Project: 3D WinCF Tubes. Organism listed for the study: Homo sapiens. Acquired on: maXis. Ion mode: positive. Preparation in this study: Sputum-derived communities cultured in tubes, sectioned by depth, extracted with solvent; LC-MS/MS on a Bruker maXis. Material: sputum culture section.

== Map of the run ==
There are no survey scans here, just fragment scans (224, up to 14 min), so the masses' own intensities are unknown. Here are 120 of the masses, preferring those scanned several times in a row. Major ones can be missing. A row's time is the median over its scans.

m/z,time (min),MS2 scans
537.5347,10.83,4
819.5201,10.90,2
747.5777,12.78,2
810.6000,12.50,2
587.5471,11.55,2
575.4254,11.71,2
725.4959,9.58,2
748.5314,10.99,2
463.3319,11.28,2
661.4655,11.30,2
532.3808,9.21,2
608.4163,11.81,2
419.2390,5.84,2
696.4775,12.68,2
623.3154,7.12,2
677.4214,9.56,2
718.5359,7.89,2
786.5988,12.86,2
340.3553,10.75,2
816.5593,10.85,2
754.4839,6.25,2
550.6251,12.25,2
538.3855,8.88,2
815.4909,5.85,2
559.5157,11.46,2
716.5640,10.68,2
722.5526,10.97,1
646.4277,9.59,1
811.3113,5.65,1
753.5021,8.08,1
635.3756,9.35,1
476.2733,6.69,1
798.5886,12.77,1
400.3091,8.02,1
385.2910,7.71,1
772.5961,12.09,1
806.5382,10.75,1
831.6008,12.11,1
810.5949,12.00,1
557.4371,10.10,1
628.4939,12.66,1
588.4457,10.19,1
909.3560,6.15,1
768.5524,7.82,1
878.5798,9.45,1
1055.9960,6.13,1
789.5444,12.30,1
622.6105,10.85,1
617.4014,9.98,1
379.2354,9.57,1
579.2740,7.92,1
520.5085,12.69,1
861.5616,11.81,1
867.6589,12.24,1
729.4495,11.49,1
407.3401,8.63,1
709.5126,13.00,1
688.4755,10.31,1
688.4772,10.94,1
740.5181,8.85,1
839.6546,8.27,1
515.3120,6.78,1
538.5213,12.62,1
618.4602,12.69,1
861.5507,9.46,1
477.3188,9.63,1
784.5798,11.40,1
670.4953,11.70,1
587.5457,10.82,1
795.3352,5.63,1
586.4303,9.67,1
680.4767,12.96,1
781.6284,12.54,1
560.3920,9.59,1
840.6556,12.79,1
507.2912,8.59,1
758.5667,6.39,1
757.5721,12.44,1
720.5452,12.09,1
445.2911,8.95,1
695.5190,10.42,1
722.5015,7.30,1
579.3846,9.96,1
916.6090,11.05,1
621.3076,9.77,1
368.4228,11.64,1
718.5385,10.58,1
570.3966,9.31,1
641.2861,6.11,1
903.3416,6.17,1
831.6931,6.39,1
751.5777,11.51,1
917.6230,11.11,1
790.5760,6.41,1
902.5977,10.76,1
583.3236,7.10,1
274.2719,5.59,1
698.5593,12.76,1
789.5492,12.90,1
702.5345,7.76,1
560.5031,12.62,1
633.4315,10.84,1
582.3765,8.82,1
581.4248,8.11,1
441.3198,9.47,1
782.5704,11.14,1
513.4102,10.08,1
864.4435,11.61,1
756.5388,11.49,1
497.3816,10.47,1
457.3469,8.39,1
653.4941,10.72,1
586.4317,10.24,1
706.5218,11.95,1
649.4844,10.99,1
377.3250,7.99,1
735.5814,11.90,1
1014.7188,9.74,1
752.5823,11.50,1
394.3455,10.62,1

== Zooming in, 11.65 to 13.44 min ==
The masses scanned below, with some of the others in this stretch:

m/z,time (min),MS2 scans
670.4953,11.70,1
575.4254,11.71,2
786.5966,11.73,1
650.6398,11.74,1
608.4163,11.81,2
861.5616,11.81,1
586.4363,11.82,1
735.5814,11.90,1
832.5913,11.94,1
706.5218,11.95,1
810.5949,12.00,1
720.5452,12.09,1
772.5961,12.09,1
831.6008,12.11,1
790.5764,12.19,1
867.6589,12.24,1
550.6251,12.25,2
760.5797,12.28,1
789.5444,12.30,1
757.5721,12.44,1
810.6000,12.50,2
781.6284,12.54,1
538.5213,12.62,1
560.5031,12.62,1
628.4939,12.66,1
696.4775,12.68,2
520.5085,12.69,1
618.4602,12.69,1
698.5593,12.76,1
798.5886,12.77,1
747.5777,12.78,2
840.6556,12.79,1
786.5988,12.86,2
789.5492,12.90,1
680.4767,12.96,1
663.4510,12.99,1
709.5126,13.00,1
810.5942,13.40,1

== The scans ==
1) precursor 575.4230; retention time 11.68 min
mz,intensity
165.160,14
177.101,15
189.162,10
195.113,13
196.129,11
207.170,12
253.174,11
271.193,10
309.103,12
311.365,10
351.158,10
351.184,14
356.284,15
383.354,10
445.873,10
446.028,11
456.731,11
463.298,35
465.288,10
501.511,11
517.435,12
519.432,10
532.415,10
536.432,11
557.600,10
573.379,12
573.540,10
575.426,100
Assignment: Ion formula probably C33H60NaO6+. A better scan would help confirm this.

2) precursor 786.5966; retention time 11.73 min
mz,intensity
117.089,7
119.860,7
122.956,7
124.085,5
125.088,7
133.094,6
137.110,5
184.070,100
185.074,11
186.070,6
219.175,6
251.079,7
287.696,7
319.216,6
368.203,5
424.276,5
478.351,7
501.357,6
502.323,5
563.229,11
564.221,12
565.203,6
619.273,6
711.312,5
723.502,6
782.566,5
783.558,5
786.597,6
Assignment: Ion formula probably C44H85NO8P+.

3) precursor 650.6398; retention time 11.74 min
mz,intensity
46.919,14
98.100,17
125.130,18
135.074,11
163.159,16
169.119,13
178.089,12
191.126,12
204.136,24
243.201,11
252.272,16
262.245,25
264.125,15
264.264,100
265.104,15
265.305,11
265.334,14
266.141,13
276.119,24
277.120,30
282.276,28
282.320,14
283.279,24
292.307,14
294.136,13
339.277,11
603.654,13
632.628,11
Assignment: Ion formula probably C42H84NO3+. A better scan would help confirm this. Some main peaks are unassigned, so the spectrum may be mixed.

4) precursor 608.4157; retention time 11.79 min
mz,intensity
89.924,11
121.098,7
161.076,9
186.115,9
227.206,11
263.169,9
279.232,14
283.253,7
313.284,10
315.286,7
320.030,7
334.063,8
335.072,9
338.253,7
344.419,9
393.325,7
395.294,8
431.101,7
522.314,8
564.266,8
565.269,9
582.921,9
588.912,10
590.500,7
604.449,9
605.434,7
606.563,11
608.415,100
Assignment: Ion formula probably C38H55N3NaO2+. This ion alone may not settle the call.

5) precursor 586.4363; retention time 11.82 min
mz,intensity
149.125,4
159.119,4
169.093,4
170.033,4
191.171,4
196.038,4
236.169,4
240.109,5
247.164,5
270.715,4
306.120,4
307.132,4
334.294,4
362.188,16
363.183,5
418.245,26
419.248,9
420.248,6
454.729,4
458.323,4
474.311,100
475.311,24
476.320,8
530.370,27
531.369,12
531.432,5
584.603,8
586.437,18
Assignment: Ion formula probably C38H56N3O2+. A better scan would help confirm this. (p = 0.73).
Peak assignments:
m/z 586.437 C38H56N3O2+ precursor
m/z 531.432 C36H55N2O+
m/z 530.370 C34H48N3O2+
m/z 474.311 C30H40N3O2+
m/z 418.245 C26H32N3O2+
m/z 362.188 C22H24N3O2+

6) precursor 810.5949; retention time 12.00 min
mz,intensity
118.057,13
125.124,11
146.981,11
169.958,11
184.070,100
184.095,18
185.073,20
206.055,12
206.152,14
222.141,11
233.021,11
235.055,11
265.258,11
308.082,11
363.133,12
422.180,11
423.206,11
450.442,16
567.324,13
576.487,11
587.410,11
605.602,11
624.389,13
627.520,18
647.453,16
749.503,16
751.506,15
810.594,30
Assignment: Ion formula probably C46H85NO8P+. A better scan would help confirm this.

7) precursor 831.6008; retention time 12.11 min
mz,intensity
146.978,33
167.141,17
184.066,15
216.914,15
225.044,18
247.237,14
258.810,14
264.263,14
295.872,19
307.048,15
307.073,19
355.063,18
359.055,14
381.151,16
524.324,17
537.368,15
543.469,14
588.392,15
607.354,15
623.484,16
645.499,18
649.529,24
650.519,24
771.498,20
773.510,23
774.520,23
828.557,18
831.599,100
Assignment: Ion formula probably C48H84N2O7P+. This ion alone may not settle the call.

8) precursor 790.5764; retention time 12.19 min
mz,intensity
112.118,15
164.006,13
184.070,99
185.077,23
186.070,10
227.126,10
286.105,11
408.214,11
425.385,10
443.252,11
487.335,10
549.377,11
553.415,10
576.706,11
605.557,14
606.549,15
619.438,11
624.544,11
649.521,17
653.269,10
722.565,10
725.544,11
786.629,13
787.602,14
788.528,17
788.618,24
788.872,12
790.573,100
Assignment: Ion formula probably C46H81NO7P+. A better scan would help confirm this.

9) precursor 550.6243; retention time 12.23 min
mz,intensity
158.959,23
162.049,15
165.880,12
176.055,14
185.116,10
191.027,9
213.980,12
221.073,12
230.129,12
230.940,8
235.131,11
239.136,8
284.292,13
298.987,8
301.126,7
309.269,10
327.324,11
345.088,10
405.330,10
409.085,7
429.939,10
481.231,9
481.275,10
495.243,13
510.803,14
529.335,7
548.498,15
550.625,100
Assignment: Ion formula probably C38H80N+. A better scan would help confirm this. Some main peaks are unassigned, so the spectrum may be mixed.

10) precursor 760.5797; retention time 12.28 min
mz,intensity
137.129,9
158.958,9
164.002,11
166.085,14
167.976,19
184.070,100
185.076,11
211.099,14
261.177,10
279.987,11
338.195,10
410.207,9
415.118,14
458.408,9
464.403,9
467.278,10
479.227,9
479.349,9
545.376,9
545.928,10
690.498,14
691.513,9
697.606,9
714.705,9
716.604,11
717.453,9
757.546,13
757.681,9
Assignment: Ion formula probably C42H83NO8P+.

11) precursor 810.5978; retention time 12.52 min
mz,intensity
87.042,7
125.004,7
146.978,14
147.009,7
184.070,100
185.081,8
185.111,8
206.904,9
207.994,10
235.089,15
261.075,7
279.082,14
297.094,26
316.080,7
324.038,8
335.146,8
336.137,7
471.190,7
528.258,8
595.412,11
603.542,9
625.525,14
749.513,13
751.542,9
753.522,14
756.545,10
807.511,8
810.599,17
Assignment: Ion formula probably C46H85NO8P+.

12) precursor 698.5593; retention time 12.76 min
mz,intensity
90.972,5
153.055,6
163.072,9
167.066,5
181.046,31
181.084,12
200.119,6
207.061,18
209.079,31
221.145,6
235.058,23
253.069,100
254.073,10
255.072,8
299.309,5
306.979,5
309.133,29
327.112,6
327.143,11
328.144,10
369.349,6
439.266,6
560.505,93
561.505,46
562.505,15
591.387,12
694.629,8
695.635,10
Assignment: Ion formula probably C40H76NO8+. (p = 0.69).
Peak assignments:
m/z 562.505 C32H68NO6+
m/z 560.505 C36H66NO3+
m/z 369.349 C27H45+
m/z 327.143 C16H23O7+
m/z 309.133 C16H21O6+
m/z 253.069 C12H13O6+
m/z 235.058 C12H11O5+
m/z 209.079 C11H13O4+
m/z 153.055 C8H9O3+

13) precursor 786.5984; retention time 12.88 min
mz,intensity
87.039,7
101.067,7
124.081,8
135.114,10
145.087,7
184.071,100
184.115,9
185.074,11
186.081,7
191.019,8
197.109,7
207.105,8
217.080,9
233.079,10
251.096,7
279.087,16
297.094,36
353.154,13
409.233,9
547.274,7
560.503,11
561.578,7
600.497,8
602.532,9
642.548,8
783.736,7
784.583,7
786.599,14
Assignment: Ion formula probably C44H85NO8P+.

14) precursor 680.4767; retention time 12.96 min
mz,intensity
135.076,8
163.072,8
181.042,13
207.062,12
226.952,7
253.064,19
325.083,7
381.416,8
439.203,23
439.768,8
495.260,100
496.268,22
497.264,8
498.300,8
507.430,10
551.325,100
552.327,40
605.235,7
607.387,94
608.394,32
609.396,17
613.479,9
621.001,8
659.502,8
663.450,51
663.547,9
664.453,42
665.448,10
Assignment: Likely Tris(2,4-di-tert-butylphenyl)phosphate, CC(C)(C)c1ccc(OP(=O)(Oc2ccc(C(C)(C)C)cc2C(C)(C)C)Oc2ccc(C(C)(C)C)cc2C(C)(C)C)c(C(C)(C)C)c1 (C42H63O4P, [M+NH4]+). (p = 0.71).
Peak assignments:
m/z 663.450 C42H64O4P+
m/z 607.387 C38H56O4P+
m/z 551.325 C34H48O4P+
m/z 495.260 C30H40O4P+
m/z 439.203 C26H32O4P+
Possible structures for C42H63O4P [M+NH4]+ (probability):
Tris(2,4-di-tert-butylphenyl)phosphate, CC(C)(C)c1ccc(OP(=O)(Oc2ccc(C(C)(C)C)cc2C(C)(C)C)Oc2ccc(C(C)(C)C)cc2C(C)(C)C)c(C(C)(C)C)c1 71%
something else 29%

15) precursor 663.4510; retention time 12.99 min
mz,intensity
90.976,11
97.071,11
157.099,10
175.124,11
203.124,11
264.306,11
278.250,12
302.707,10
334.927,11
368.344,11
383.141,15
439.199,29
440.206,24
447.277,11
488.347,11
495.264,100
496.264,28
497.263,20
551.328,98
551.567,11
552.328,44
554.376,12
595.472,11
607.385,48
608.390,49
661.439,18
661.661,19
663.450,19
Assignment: Appears at about the same time as scan 14, and together they fit one molecule, C42H63O4P, as [M+NH4]+ there and [M+H]+ here. Tentatively Tris(2,4-di-tert-butylphenyl)phosphate, CC(C)(C)c1ccc(OP(=O)(Oc2ccc(C(C)(C)C)cc2C(C)(C)C)Oc2ccc(C(C)(C)C)cc2C(C)(C)C)c(C(C)(C)C)c1 (C42H63O4P, [M+H]+). (p = 0.62).
Peak assignments:
m/z 663.450 C42H64O4P+ precursor
m/z 607.385 C38H56O4P+
m/z 551.328 C34H48O4P+
m/z 495.264 C30H40O4P+
m/z 439.199 C26H32O4P+
m/z 383.141 C22H24O4P+
Possible structures for C42H63O4P [M+H]+ (probability):
Tris(2,4-di-tert-butylphenyl)phosphate, CC(C)(C)c1ccc(OP(=O)(Oc2ccc(C(C)(C)C)cc2C(C)(C)C)Oc2ccc(C(C)(C)C)cc2C(C)(C)C)c(C(C)(C)C)c1 62%
something else 38%

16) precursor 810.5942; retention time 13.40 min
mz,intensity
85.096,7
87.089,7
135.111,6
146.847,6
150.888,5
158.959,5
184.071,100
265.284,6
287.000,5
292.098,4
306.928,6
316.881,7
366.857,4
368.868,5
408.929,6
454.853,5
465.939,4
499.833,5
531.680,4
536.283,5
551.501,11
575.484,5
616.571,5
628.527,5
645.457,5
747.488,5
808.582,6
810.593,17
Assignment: Ion formula probably C46H85NO8P+.

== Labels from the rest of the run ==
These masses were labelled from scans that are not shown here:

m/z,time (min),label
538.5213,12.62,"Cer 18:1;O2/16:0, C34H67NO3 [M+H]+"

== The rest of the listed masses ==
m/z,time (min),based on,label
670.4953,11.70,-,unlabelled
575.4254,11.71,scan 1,tentatively C33H60NaO6+
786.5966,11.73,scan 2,tentatively C44H85NO8P+
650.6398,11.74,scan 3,tentatively C42H84NO3+ (the spectrum may be mixed)
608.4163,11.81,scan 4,tentatively C38H55N3NaO2+
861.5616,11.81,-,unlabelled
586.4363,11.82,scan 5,tentatively C38H56N3O2+
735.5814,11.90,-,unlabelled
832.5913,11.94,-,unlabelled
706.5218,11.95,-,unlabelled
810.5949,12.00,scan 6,tentatively C46H85NO8P+
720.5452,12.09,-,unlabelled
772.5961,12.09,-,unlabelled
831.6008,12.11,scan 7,tentatively C48H84N2O7P+
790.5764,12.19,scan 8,tentatively C46H81NO7P+
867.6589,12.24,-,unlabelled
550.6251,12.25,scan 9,tentatively C38H80N+ (the spectrum may be mixed)
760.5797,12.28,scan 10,tentatively C42H83NO8P+
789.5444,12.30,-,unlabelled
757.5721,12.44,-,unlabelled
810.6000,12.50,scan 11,tentatively C46H85NO8P+
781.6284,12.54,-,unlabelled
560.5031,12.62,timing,probably [M+Na]+ of the molecule that gives 538.5213 (Cer 18:1;O2/16:0)
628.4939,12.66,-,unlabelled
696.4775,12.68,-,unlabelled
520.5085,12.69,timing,probably [M+H-H2O]+ of the molecule that gives 538.5213 (Cer 18:1;O2/16:0)
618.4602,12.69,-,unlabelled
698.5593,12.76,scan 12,tentatively C40H76NO8+
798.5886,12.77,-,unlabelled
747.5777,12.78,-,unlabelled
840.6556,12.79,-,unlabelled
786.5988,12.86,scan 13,tentatively C44H85NO8P+
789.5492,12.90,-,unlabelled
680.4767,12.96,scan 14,"likely Tris(2,4-di-tert-butylphenyl)phosphate, C42H63O4P [M+NH4]+, usually a lab contaminant"
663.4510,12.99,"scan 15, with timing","probably [M+H]+ of the molecule that gives 680.4767 (likely Tris(2,4-di-tert-butylphenyl)phosphate), usually a lab contaminant"
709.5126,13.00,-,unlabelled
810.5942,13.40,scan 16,tentatively C46H85NO8P+

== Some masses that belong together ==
- At 12.62 min, 3 masses probably come from one molecule, Cer 18:1;O2/16:0 (C34H67NO3): 538.5213 [M+H]+, 560.5031 [M+Na]+ and 520.5085 [M+H-H2O]+.
- At 12.96 min, 2 masses probably come from one molecule, likely Tris(2,4-di-tert-butylphenyl)phosphate (C42H63O4P), usually a lab contaminant: 680.4767 [M+NH4]+ and 663.4510 [M+H]+.